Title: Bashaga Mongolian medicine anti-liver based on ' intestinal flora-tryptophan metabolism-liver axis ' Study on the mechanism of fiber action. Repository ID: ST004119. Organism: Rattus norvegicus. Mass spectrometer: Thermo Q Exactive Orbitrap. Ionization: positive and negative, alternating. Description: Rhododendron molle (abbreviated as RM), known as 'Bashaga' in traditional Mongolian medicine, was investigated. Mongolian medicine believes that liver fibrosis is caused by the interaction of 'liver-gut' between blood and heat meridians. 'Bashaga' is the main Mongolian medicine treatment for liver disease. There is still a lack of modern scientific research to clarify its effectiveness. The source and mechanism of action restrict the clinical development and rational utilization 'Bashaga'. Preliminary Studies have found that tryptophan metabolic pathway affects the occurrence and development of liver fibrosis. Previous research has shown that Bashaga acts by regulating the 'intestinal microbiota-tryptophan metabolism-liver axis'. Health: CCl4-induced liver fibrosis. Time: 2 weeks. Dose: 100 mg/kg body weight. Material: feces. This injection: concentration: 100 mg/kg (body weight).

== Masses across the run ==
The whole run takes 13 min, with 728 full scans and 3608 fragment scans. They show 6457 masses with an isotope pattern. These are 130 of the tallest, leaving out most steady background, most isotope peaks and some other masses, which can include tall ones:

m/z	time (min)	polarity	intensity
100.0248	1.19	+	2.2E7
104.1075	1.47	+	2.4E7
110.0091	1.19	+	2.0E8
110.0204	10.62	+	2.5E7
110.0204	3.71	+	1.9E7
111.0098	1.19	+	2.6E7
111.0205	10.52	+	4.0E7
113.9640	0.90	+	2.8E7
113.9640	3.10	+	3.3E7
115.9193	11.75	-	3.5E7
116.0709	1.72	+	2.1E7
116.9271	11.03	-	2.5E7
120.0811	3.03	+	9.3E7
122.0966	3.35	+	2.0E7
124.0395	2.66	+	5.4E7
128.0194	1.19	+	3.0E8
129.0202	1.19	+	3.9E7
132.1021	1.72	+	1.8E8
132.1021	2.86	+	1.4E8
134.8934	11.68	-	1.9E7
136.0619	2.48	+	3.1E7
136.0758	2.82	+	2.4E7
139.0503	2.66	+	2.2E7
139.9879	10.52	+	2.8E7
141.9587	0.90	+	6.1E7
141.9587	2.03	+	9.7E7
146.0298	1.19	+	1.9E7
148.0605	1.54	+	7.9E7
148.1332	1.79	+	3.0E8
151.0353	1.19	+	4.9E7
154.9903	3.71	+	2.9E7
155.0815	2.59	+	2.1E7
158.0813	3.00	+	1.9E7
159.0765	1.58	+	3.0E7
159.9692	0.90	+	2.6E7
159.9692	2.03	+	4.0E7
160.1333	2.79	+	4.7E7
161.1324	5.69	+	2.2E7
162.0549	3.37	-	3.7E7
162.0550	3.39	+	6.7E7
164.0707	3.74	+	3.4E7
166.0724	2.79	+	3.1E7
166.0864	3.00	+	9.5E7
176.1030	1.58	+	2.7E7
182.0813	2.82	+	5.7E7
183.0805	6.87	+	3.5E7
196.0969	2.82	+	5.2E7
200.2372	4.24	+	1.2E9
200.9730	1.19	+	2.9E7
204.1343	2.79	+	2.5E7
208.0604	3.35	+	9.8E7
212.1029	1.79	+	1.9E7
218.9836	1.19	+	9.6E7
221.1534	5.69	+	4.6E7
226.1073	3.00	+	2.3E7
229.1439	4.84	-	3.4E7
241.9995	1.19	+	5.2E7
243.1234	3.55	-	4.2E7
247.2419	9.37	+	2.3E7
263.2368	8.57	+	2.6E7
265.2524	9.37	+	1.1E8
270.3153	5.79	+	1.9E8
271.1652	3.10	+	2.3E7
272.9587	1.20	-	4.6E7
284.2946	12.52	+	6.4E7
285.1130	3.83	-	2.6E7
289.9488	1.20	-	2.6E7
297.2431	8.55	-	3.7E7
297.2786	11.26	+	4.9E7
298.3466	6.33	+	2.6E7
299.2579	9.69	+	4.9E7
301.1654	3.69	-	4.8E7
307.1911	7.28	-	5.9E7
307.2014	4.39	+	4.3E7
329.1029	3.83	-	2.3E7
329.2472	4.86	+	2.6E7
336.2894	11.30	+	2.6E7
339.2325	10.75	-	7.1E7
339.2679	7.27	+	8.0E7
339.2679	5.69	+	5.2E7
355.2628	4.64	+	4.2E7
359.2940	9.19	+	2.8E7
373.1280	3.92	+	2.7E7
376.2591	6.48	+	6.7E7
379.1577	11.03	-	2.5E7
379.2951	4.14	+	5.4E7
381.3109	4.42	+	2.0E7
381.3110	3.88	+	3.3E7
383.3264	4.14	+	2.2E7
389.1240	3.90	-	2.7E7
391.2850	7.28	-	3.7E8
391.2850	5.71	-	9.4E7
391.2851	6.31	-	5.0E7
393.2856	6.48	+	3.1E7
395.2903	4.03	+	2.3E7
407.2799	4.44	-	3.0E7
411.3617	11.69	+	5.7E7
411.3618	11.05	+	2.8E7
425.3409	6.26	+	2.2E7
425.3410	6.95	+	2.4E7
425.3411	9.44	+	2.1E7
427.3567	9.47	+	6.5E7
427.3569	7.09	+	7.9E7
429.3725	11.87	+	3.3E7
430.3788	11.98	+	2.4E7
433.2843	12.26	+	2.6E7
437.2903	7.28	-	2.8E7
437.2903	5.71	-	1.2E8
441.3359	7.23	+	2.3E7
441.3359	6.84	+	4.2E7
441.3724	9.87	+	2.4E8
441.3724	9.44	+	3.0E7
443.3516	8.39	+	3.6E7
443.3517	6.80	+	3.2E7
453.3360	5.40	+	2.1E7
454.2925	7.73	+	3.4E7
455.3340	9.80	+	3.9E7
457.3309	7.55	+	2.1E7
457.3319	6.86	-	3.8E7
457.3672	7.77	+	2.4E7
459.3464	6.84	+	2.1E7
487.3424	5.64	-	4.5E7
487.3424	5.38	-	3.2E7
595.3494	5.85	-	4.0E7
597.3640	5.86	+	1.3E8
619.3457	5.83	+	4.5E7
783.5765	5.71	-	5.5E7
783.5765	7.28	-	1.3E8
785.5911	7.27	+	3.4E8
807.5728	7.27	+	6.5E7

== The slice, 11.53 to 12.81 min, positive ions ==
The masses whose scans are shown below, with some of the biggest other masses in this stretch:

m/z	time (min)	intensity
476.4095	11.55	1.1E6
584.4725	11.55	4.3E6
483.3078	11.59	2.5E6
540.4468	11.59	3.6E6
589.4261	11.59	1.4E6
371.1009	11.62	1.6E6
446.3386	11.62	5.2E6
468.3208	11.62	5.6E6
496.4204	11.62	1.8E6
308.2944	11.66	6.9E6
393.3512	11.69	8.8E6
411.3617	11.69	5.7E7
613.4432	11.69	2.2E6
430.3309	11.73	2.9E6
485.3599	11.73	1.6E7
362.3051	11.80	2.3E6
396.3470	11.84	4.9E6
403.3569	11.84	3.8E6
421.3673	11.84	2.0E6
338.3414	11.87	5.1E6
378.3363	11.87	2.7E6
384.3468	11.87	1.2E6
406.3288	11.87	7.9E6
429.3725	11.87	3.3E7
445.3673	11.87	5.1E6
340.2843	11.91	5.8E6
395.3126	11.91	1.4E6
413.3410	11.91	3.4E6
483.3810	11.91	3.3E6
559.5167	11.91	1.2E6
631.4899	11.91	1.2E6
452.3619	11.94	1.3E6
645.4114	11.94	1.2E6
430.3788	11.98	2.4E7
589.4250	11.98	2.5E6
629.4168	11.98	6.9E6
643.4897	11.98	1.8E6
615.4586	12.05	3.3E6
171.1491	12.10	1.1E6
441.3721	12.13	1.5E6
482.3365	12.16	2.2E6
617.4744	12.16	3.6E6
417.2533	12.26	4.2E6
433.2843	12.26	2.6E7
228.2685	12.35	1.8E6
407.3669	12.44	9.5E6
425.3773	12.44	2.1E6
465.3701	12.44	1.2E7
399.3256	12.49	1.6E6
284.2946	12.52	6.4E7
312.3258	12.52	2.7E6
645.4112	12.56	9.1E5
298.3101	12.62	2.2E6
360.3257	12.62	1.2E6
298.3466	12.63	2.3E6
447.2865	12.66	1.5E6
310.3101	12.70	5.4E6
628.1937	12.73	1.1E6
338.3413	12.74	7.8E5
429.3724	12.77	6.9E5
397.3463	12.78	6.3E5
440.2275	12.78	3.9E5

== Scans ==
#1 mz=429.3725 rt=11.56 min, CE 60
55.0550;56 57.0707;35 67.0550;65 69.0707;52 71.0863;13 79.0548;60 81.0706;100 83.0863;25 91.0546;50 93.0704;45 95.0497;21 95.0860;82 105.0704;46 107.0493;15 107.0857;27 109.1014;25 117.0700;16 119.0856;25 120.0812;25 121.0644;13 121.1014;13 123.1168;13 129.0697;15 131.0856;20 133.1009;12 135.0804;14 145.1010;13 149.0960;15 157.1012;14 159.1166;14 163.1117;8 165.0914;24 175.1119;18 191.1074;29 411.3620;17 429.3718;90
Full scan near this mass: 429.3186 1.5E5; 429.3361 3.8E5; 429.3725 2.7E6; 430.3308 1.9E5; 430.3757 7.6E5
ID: Tentative formulas, best first: C29H49O2+, score 0.95. Under C29H49O2+: assigned ions: 191.1074 C12H15O2+, 175.1119 C12H15O+, 165.0914 C10H13O2+, 163.1117 C11H15O+, 159.1166 C12H15+, 157.1012 C12H13+, 149.0960 C10H13O+, 145.1010 C11H13+, 135.0804 C9H11O+, 133.1009 C10H13+, 131.0856 C10H11+, 129.0697 C10H9+, 123.1168 C9H15+, 121.1014 C9H13+, 121.0644 C8H9O+, 119.0856 C9H11+, 117.0700 C9H9+, 109.1014 C8H13+, 107.0857 C8H11+, 107.0493 C7H7O+, 105.0704 C8H9+, 95.0860 C7H11+, 95.0497 C6H7O+, 93.0704 C7H9+, 91.0546 C7H7+, 83.0863 C6H11+, 81.0706 C6H9+, 79.0548 C6H7+, 71.0863 C5H11+, 69.0707 C5H9+, 67.0550 C5H7+, 57.0707 C4H9+, 55.0550 C4H7+.

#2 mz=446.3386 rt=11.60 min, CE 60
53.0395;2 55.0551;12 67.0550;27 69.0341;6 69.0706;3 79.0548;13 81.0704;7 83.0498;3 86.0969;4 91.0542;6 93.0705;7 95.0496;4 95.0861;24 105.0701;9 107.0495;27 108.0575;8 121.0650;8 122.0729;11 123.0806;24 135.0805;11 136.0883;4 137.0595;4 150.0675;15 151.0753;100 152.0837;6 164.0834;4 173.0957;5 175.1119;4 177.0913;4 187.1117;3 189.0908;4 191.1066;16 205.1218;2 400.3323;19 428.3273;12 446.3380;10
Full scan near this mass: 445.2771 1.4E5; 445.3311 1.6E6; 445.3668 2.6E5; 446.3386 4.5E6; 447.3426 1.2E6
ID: Low-mass fragments fit 123.0806 C8H11O+, 121.0650 C8H9O+, 107.0495 C7H7O+, 105.0701 C8H9+, 95.0861 C7H11+, 93.0705 C7H9+, 91.0542 C7H7+, 81.0704 C6H9+, 79.0548 C6H7+, 69.0341 C4H5O+.

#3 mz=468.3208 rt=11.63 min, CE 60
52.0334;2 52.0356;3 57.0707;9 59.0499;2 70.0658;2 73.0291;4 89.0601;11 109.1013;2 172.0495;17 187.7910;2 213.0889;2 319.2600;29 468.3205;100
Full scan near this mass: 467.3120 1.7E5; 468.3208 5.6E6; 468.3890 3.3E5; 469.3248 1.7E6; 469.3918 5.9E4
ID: Low-mass fragments fit 109.1013 C8H13+, 89.0601 C4H9O2+, 73.0291 C3H5O2+, 70.0658 C4H8N+. Often a marker: 89.0601 (polyethylene glycol unit); isomers are possible.

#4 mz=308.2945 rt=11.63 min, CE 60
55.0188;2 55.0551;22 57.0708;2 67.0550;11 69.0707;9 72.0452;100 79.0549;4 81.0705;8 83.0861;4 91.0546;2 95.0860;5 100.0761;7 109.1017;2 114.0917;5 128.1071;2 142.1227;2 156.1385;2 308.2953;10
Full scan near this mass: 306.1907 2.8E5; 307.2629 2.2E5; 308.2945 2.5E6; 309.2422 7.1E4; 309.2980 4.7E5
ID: A weak lead: FA 18:2 amide of dimethylamine, C20H37NO, [M+H]+.
Peak assignments: m/z 55.0551 C4H7+ | m/z 67.0550 C5H7+ | m/z 69.0707 C5H9+ | m/z 72.0452 C3H6NO+ | m/z 79.0549 C6H7+ | m/z 81.0705 C6H9+ | m/z 95.0860 C7H11+ | m/z 100.0761 C5H10NO+ | m/z 114.0917 C6H12NO+ | m/z 308.2953 precursor

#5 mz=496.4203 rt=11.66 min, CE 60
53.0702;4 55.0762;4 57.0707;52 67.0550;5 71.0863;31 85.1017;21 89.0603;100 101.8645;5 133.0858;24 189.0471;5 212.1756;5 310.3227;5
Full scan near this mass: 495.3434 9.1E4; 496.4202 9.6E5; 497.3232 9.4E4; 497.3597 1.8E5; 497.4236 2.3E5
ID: [M+NH4]+ of C26H54O7; a weak lead is 3,6,9,12,15,18-Hexaoxadotriacontan-1-ol, CCCCCCCCCCCCCCOCCOCCOCCOCCOCCOCCO or something close to it. Class: Organooxygen compounds.
Peak assignments: m/z 57.0707 C4H9+ | m/z 67.0550 C5H7+ | m/z 71.0863 C5H11+ | m/z 85.1017 C6H13+

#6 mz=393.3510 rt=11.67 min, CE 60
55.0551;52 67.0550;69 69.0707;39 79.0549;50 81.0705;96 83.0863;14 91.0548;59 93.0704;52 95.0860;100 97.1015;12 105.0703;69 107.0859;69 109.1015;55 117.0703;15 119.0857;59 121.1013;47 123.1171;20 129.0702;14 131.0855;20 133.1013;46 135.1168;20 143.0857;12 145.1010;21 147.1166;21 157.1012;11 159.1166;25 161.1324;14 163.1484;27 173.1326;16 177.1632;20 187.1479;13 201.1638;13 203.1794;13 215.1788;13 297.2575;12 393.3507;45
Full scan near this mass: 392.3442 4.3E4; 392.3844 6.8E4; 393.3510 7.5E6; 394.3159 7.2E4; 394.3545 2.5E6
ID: Ion formula probably C29H45+.
Peak assignments: m/z 55.0551 C4H7+ | m/z 67.0550 C5H7+ | m/z 69.0707 C5H9+ | m/z 79.0549 C6H7+ | m/z 81.0705 C6H9+ | m/z 83.0863 C6H11+ | m/z 91.0548 C7H7+ | m/z 93.0704 C7H9+ | m/z 95.0860 C7H11+ | m/z 97.1015 C7H13+ | m/z 105.0703 C8H9+ | m/z 107.0859 C8H11+ | m/z 109.1015 C8H13+ | m/z 117.0703 C9H9+ | m/z 119.0857 C9H11+ | m/z 121.1013 C9H13+ | m/z 123.1171 C9H15+ | m/z 129.0702 C10H9+ | m/z 131.0855 C10H11+ | m/z 133.1013 C10H13+ | m/z 135.1168 C10H15+ | m/z 143.0857 C11H11+ | m/z 145.1010 C11H13+ | m/z 147.1166 C11H15+ | m/z 157.1012 C12H13+ | m/z 159.1166 C12H15+ | m/z 161.1324 C12H17+ | m/z 163.1484 C12H19+ | m/z 173.1326 C13H17+ | m/z 187.1479 C14H19+ | m/z 201.1638 C15H21+ | m/z 203.1794 C15H23+ | m/z 393.3507 precursor

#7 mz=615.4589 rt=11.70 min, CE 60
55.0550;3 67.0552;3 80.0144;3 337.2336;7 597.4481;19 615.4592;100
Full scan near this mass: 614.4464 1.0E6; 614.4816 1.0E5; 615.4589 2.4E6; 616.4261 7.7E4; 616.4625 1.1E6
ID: Ion formula probably C36H64NaO6+. A better scan would help confirm this.

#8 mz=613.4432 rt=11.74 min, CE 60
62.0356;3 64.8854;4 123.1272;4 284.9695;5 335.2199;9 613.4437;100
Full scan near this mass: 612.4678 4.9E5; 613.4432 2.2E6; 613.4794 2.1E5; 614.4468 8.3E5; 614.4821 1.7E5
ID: Ion formula probably C36H62NaO6+.

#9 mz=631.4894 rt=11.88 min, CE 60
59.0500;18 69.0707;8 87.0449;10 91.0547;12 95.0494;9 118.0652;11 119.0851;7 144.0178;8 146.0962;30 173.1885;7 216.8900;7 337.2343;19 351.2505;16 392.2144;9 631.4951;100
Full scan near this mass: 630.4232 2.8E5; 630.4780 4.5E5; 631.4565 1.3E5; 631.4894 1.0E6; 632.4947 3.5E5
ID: Low-mass fragments fit 118.0652 C8H8N+, 95.0494 C6H7O+, 91.0547 C7H7+, 87.0449 C4H7O2+, 69.0707 C5H9+. Often a marker: 91.0547 (benzyl or tropylium); isomers are possible.

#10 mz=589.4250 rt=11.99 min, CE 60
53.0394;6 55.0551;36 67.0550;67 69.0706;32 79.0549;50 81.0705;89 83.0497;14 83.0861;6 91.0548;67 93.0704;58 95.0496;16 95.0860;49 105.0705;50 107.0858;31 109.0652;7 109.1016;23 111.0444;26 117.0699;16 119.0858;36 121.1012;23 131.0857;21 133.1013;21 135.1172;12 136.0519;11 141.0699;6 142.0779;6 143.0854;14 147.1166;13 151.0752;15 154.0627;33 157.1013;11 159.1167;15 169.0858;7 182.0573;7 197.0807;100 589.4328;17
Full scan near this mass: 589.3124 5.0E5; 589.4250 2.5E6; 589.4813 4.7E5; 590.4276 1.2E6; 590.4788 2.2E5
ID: Ion formula probably C39H57O4+.
Peak assignments: m/z 53.0394 C4H5+ | m/z 55.0551 C4H7+ | m/z 67.0550 C5H7+ | m/z 69.0706 C5H9+ | m/z 79.0549 C6H7+ | m/z 81.0705 C6H9+ | m/z 83.0497 C5H7O+ | m/z 83.0861 C6H11+ | m/z 91.0548 C7H7+ | m/z 93.0704 C7H9+ | m/z 95.0496 C6H7O+ | m/z 95.0860 C7H11+ | m/z 105.0705 C8H9+ | m/z 107.0858 C8H11+ | m/z 109.0652 C7H9O+ | m/z 109.1016 C8H13+ | m/z 111.0444 C6H7O2+ | m/z 117.0699 C9H9+ | m/z 119.0858 C9H11+ | m/z 121.1012 C9H13+ | m/z 131.0857 C10H11+ | m/z 133.1013 C10H13+ | m/z 135.1172 C10H15+ | m/z 136.0519 C8H8O2+• | m/z 141.0699 C11H9+ | m/z 143.0854 C11H11+ | m/z 147.1166 C11H15+ | m/z 151.0752 C9H11O2+ | m/z 154.0627 C8H10O3+• | m/z 157.1013 C12H13+ | m/z 159.1167 C12H15+ | m/z 169.0858 C9H13O3+ | m/z 197.0807 C10H13O4+ | m/z 589.4328 precursor

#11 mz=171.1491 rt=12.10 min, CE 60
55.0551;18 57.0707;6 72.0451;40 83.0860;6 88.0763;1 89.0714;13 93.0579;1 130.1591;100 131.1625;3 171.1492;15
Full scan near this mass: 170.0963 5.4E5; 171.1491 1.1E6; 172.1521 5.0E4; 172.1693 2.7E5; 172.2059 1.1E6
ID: [M+H]+ of C9H18N2O; best candidate, uncertain: 3-Cyclohexyl-1,1-dimethylurea, CN(C)C(=O)NC1CCCCC1. Much of the strong signal is not assigned to this ion.

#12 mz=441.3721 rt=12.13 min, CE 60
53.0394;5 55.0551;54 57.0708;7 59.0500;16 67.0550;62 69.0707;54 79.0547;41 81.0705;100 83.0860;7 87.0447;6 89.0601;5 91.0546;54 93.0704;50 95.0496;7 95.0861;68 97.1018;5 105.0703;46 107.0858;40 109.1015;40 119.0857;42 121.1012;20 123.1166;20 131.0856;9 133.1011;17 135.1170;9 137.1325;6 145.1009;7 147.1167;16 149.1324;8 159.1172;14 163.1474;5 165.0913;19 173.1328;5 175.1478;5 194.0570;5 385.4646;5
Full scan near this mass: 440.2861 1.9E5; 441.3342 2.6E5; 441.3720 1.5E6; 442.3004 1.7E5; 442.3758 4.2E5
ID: Likely formula C30H48O2 ([M+H]+, ion C30H49O2+). Class: Prenol lipids.
Structure candidates for C30H48O2 [M+H]+, most likely first: 0.08 Soyaspongenol C, CC1(C)C=CC2(C)CCC3(C)C(=CCC4C5(C)CCC(O)C(C)(CO)C5CCC43C)C2C1 | 0.08 betulone, C=C(C)C1CCC2(CO)CCC3(C)C(CCC4C5(C)CCC(=O)C(C)(C)C5CCC43C)C12 | 0.06 allobetulone, CC1(C)CCC23CCC4(C)C(CCC5C6(C)CCC(=O)C(C)(C)C6CCC54C)C2C1OC3 | 0.78 something else
Peak assignments: m/z 53.0394 C4H5+ | m/z 55.0551 C4H7+ | m/z 57.0708 C4H9+ | m/z 59.0500 C3H7O+ | m/z 67.0550 C5H7+ | m/z 69.0707 C5H9+ | m/z 79.0547 C6H7+ | m/z 81.0705 C6H9+ | m/z 83.0860 C6H11+ | m/z 87.0447 C4H7O2+ | m/z 91.0546 C7H7+ | m/z 93.0704 C7H9+ | m/z 95.0496 C6H7O+ | m/z 95.0861 C7H11+ | m/z 97.1018 C7H13+ | m/z 105.0703 C8H9+ | m/z 107.0858 C8H11+ | m/z 109.1015 C8H13+ | m/z 119.0857 C9H11+ | m/z 121.1012 C9H13+ | m/z 123.1166 C9H15+ | m/z 131.0856 C10H11+ | m/z 133.1011 C10H13+ | m/z 135.1170 C10H15+ | m/z 137.1325 C10H17+ | m/z 145.1009 C11H13+ | m/z 147.1167 C11H15+ | m/z 149.1324 C11H17+ | m/z 159.1172 C12H15+ | m/z 165.0913 C10H13O2+ | m/z 173.1328 C13H17+

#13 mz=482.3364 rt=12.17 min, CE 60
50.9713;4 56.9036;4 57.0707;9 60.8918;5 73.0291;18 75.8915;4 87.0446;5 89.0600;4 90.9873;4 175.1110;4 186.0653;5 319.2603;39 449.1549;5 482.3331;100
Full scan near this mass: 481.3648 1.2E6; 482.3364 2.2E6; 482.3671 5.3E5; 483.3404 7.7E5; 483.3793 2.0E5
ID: Low-mass fragments fit 89.0600 C4H9O2+, 87.0446 C4H7O2+, 73.0291 C3H5O2+.

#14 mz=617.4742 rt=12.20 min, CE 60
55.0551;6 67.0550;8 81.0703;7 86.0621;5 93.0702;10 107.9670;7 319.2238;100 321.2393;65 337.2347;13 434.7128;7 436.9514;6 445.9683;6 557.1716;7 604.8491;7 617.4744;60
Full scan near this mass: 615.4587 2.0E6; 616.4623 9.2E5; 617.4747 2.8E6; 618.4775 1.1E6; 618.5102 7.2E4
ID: Low-mass fragments fit 93.0702 C7H9+, 81.0703 C6H9+, 67.0550 C5H7+. Tentative formulas, best first: C33H65N2O8+, score 0.25.

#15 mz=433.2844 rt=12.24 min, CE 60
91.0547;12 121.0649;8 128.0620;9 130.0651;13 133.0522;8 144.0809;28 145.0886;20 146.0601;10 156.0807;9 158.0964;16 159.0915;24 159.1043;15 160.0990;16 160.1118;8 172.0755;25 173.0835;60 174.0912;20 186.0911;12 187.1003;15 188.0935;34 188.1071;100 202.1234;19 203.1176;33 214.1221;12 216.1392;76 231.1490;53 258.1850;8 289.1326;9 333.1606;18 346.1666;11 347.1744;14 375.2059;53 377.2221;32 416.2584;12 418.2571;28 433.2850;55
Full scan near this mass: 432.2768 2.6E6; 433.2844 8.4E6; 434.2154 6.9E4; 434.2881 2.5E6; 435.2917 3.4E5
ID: [M+H]+ of C28H36N2O2, probably CCOc1ccc2c(c1)C(C)=CC(C)(C)N2c1cc(OCC)cc2c1NC(C)(C)C=C2C.
Structure candidates for C28H36N2O2 [M+H]+, most likely first: 0.73 CCOc1ccc2c(c1)C(C)=CC(C)(C)N2c1cc(OCC)cc2c1NC(C)(C)C=C2C | 0.27 something else
Peak assignments: m/z 91.0547 C7H7+ | m/z 121.0649 C8H9O+ | m/z 130.0651 C9H8N+ | m/z 144.0809 C10H10N+ | m/z 145.0886 C10H11N+• | m/z 146.0601 C9H8NO+ | m/z 156.0807 C11H10N+ | m/z 158.0964 C11H12N+ | m/z 159.0915 C10H11N2+ | m/z 159.1043 C11H13N+• | m/z 160.1118 C11H14N+ | m/z 172.0755 C11H10NO+ | m/z 173.0835 C11H11NO+• | m/z 174.0912 C11H12NO+ | m/z 187.1003 C12H13NO+• | m/z 188.1071 C12H14NO+ | m/z 202.1234 C13H16NO+ | m/z 216.1392 C14H18NO+ | m/z 333.1606 C21H21N2O2+ | m/z 433.2850 precursor

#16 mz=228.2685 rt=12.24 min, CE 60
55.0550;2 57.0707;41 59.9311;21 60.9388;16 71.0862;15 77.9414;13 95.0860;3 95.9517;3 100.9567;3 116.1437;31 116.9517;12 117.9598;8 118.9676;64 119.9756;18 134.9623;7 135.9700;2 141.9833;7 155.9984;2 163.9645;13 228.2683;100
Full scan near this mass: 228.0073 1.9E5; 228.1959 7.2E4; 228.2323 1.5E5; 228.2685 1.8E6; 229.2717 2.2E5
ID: Ion formula probably C15H34N+.

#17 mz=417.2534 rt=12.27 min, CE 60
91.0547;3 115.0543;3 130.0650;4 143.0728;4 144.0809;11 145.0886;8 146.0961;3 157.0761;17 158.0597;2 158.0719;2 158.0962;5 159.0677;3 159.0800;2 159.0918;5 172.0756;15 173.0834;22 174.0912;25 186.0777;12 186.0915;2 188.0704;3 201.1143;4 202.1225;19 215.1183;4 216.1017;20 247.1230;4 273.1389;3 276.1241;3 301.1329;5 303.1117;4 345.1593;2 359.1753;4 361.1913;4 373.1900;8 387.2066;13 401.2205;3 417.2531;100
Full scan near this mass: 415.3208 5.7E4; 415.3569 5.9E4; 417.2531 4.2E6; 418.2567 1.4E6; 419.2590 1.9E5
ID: Losses from the precursor: C4H8 to 361.1913. Low-mass fragments fit 159.0918 C10H11N2+, 159.0677 C8H7N4+, 158.0719 C9H8N3+, 144.0809 C10H10N+, 115.0543 C9H7+, 91.0547 C7H7+. Often a marker: 159.0918 (tryptophan immonium); isomers are possible.

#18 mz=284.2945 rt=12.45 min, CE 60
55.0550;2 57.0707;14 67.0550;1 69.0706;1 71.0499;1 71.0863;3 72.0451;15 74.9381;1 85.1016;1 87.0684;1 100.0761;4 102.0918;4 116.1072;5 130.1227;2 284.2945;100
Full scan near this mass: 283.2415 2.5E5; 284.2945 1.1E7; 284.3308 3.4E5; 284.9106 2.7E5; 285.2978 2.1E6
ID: [M+H]+ of C18H37NO; a weak lead is N,N-dimethylhexadecanamide, CCCCCCCCCCCCCCCC(=O)N(C)C or something close to it. Class: Fatty Acyls.
Peak assignments: m/z 55.0550 C4H7+ | m/z 57.0707 C4H9+ | m/z 67.0550 C5H7+ | m/z 69.0706 C5H9+ | m/z 71.0863 C5H11+ | m/z 72.0451 C3H6NO+ | m/z 100.0761 C5H10NO+ | m/z 102.0918 C5H12NO+ | m/z 116.1072 C6H14NO+ | m/z 130.1227 C7H16NO+ | m/z 284.2945 precursor

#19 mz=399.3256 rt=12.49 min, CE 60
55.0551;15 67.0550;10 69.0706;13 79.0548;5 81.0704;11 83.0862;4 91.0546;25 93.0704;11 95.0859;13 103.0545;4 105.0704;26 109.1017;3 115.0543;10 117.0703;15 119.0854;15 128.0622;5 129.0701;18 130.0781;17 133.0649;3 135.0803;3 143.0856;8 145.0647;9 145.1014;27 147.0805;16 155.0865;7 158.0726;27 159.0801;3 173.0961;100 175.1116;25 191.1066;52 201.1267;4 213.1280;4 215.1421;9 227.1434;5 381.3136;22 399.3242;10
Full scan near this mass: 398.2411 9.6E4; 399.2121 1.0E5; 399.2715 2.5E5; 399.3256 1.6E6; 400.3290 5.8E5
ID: [M+H]+ of C27H42O2; a weak lead is CC(C)CCCC(C)C1CCC2C3=C(CCC21C)C1(C)CCC(O)CC1=CC3=O or something close to it. Class: Steroids and steroid derivatives.
Structure candidates for C27H42O2 [M+H]+, most likely first: 0.23 CC(C)CCCC(C)C1CCC2C3=C(CCC21C)C1(C)CCC(O)CC1=CC3=O | 0.06 CC1=C(C=CC2=CCCC3(C)C2CCC3C(C)CCCC(C)C)CC(O)CC1=O | 0.06 CC(C)CCCC(C)C1CCC2C3C=CC4=CC(=O)CC(O)C4(C)C3CCC12C | 0.65 something else
Peak assignments: m/z 55.0551 C4H7+ | m/z 67.0550 C5H7+ | m/z 69.0706 C5H9+ | m/z 79.0548 C6H7+ | m/z 81.0704 C6H9+ | m/z 83.0862 C6H11+ | m/z 91.0546 C7H7+ | m/z 93.0704 C7H9+ | m/z 95.0859 C7H11+ | m/z 103.0545 C8H7+ | m/z 105.0704 C8H9+ | m/z 115.0543 C9H7+ | m/z 117.0703 C9H9+ | m/z 119.0854 C9H11+ | m/z 129.0701 C10H9+ | m/z 130.0781 C10H10+• | m/z 143.0856 C11H11+ | m/z 145.0647 C10H9O+ | m/z 145.1014 C11H13+ | m/z 147.0805 C10H11O+ | m/z 155.0865 C12H11+ | m/z 158.0726 C11H10O+• | m/z 173.0961 C12H13O+ | m/z 175.1116 C12H15O+ | m/z 191.1066 C12H15O2+ | m/z 213.1280 C15H17O+ | m/z 227.1434 C16H19O+ | m/z 399.3242 precursor

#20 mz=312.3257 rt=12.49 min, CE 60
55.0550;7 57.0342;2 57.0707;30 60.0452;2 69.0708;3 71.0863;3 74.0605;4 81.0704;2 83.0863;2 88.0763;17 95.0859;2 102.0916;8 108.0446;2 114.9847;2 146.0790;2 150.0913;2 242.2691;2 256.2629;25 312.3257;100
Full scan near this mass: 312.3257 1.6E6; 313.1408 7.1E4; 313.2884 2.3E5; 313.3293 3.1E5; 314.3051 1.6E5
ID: [M+H]+ of C20H41NO; a weak lead is N-(4-methylpentyl)tetradecanamide, CCCCCCCCCCCCCC(=O)NCCCC(C)C or something close to it. Class: Fatty Acyls.
Peak assignments: m/z 55.0550 C4H7+ | m/z 57.0342 C3H5O+ | m/z 57.0707 C4H9+ | m/z 60.0452 C2H6NO+ | m/z 69.0708 C5H9+ | m/z 71.0863 C5H11+ | m/z 74.0605 C3H8NO+ | m/z 81.0704 C6H9+ | m/z 83.0863 C6H11+ | m/z 88.0763 C4H10NO+ | m/z 95.0859 C7H11+ | m/z 102.0916 C5H12NO+ | m/z 312.3257 precursor

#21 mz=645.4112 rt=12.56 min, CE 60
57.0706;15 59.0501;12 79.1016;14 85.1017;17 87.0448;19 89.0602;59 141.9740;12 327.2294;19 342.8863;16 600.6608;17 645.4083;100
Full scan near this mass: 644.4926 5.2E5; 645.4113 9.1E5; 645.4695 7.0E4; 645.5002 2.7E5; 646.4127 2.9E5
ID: Low-mass fragments fit 89.0602 C4H9O2+, 87.0448 C4H7O2+, 85.1017 C6H13+. Often a marker: 89.0602 (polyethylene glycol unit); isomers are possible. Tentative formulas, best first: C36H57N2O8+, score 0.19.

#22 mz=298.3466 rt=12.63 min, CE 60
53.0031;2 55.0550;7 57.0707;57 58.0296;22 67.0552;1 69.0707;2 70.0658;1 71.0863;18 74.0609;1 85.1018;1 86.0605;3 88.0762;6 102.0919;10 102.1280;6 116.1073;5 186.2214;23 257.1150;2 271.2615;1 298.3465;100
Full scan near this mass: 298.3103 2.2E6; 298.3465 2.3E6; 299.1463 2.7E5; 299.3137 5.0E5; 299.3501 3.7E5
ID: Ion formula probably C20H44N+. The call may need more than this one scan. The spectrum may be mixed.
Peak assignments: m/z 55.0550 C4H7+ | m/z 57.0707 C4H9+ | m/z 71.0863 C5H11+ | m/z 102.1280 C6H16N+ | m/z 186.2214 C12H28N+ | m/z 298.3465 precursor

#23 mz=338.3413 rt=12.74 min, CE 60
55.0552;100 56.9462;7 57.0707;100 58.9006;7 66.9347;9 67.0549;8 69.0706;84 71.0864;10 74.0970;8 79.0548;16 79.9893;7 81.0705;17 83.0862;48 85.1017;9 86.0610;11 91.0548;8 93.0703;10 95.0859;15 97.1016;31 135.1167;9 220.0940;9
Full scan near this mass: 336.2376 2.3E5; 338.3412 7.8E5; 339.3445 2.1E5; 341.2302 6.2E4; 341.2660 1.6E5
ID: Likely formula C22H43NO ([M+H]+, ion C22H44NO+).
Peak assignments: m/z 55.0552 C4H7+ | m/z 57.0707 C4H9+ | m/z 67.0549 C5H7+ | m/z 69.0706 C5H9+ | m/z 71.0864 C5H11+ | m/z 74.0970 C4H12N+ | m/z 79.0548 C6H7+ | m/z 81.0705 C6H9+ | m/z 83.0862 C6H11+ | m/z 85.1017 C6H13+ | m/z 86.0610 C4H8NO+ | m/z 91.0548 C7H7+ | m/z 93.0703 C7H9+ | m/z 95.0859 C7H11+ | m/z 97.1016 C7H13+ | m/z 135.1167 C10H15+

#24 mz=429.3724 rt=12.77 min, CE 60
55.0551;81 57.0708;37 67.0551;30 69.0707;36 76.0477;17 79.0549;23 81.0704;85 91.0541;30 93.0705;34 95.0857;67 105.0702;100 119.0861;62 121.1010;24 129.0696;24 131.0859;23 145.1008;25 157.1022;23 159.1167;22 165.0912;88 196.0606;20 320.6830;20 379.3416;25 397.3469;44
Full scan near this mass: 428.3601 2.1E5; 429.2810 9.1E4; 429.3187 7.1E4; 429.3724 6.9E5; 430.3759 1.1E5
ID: Likely formula C29H48O2 ([M+H]+, ion C29H49O2+). Class: Steroids and steroid derivatives.
Structure candidates for C29H48O2 [M+H]+, most likely first: 0.12 CCC(CCC(C)C1CCC2C3C(=O)C=C4CC(O)CCC4(C)C3CCC12C)C(C)C | 0.08 CCC(CCC(C)C1CCC2C3C(C=O)=C4CC(O)CCC4(C)C3CCC12C)C(C)C | 0.80 something else
Peak assignments: m/z 55.0551 C4H7+ | m/z 57.0708 C4H9+ | m/z 67.0551 C5H7+ | m/z 69.0707 C5H9+ | m/z 79.0549 C6H7+ | m/z 81.0704 C6H9+ | m/z 91.0541 C7H7+ | m/z 93.0705 C7H9+ | m/z 95.0857 C7H11+ | m/z 105.0702 C8H9+ | m/z 119.0861 C9H11+ | m/z 121.1010 C9H13+ | m/z 129.0696 C10H9+ | m/z 131.0859 C10H11+ | m/z 145.1008 C11H13+ | m/z 157.1022 C12H13+ | m/z 159.1167 C12H15+ | m/z 165.0912 C10H13O2+ | m/z 397.3469 C28H45O+ (CH4O lost)

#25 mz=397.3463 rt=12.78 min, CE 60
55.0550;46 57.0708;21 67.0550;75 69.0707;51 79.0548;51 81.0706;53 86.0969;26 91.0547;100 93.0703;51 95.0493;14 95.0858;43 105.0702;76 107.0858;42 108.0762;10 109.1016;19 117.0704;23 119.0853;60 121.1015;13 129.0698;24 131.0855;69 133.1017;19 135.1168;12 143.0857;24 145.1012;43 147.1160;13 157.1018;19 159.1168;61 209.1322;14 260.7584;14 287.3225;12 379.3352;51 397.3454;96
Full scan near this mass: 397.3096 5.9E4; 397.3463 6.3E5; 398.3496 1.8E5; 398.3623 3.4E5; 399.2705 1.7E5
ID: Low-mass fragments fit 157.1018 C12H13+, 143.0857 C11H11+, 133.1017 C10H13+, 121.1015 C9H13+, 117.0704 C9H9+, 109.1016 C8H13+, 107.0858 C8H11+, 105.0702 C8H9+, 95.0858 C7H11+, 95.0493 C6H7O+, 93.0703 C7H9+, 91.0547 C7H7+, 86.0969 C5H12N+, 81.0706 C6H9+, 79.0548 C6H7+, 69.0707 C5H9+. Often a marker: 91.0547 (benzyl or tropylium), 86.0969 (leucine or isoleucine immonium); isomers are possible.

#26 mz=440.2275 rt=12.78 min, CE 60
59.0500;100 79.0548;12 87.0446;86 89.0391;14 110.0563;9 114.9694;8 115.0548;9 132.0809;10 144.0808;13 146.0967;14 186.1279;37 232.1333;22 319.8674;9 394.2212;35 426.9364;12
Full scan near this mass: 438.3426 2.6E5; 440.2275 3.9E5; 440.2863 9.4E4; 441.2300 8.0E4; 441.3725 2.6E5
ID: Ion formula probably C22H34NO8+.
Peak assignments: m/z 59.0500 C3H7O+ | m/z 79.0548 C6H7+ | m/z 87.0446 C4H7O2+ | m/z 89.0391 C7H5+ | m/z 115.0548 C9H7+ | m/z 132.0809 C9H10N+ | m/z 144.0808 C10H10N+ | m/z 146.0967 C10H12N+ | m/z 186.1279 C13H16N+ | m/z 232.1333 C14H18NO2+

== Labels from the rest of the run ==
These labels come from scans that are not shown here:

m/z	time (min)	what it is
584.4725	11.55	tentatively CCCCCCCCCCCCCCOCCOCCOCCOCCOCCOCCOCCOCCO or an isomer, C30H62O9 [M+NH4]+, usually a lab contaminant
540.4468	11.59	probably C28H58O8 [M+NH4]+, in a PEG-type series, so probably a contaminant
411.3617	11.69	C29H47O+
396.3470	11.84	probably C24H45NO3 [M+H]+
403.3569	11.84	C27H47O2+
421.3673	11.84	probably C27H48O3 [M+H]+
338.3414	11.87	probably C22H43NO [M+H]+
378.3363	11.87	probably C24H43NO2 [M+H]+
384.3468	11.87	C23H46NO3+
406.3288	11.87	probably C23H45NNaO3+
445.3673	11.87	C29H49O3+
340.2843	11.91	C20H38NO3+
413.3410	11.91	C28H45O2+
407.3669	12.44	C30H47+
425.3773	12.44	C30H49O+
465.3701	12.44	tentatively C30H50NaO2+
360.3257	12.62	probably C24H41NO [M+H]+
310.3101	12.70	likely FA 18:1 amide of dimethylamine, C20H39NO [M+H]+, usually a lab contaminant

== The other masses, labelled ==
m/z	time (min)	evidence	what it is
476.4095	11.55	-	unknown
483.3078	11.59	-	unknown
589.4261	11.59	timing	probably [M+Na]+ of the molecule that gives 584.4725 (tentatively CCCCCCCCCCCCCCOCCOCCOCCOCCOCCOCCOCCOCCO or an isomer), usually a lab contaminant
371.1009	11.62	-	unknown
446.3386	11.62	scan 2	unknown
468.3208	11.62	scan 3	unknown
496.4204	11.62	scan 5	tentatively 3,6,9,12,15,18-Hexaoxadotriacontan-1-ol or an isomer, C26H54O7 [M+NH4]+, usually a lab contaminant
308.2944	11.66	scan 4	tentatively FA 18:2 amide of dimethylamine, C20H37NO [M+H]+
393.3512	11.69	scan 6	tentatively C29H45+
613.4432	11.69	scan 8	tentatively C36H62NaO6+
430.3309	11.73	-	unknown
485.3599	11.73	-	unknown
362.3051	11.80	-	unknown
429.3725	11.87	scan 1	unknown
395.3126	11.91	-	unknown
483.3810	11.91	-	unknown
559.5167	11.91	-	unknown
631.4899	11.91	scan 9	unknown
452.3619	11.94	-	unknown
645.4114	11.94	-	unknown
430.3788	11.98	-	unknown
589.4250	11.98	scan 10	tentatively C39H57O4+
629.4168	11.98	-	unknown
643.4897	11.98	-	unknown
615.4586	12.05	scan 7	tentatively C36H64NaO6+
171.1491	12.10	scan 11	tentatively 3-Cyclohexyl-1,1-dimethylurea, C9H18N2O [M+H]+ (the spectrum may be mixed)
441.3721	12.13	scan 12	probably C30H48O2 [M+H]+
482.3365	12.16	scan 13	unknown
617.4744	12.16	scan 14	unknown
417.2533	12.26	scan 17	unknown
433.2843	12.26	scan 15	likely CCOc1ccc2c(c1)C(C)=CC(C)(C)N2c1cc(OCC)cc2c1NC(C)(C)C=C2C, C28H36N2O2 [M+H]+, usually a lab contaminant
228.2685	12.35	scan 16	tentatively C15H34N+
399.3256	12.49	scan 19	tentatively CC(C)CCCC(C)C1CCC2C3=C(CCC21C)C1(C)CCC(O)CC1=CC3=O or an isomer, C27H42O2 [M+H]+
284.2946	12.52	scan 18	tentatively N,N-dimethylhexadecanamide or an isomer, C18H37NO [M+H]+, usually a lab contaminant
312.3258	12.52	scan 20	tentatively N-(4-methylpentyl)tetradecanamide or an isomer, C20H41NO [M+H]+
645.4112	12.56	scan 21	unknown
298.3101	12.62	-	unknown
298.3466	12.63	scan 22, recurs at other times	tentatively C20H44N+ (the spectrum may be mixed) (perhaps background, or a peak's tail)
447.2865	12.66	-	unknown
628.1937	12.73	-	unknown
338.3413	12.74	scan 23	probably C22H43NO [M+H]+
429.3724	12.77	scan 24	probably C29H48O2 [M+H]+
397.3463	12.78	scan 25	unknown
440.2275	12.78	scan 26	tentatively C22H34NO8+

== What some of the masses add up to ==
- At 11.55 min, 2 masses probably come from one molecule, tentatively CCCCCCCCCCCCCCOCCOCCOCCOCCOCCOCCOCCOCCO or an isomer (C30H62O9), usually a lab contaminant: 584.4725 [M+NH4]+ and 589.4261 [M+Na]+.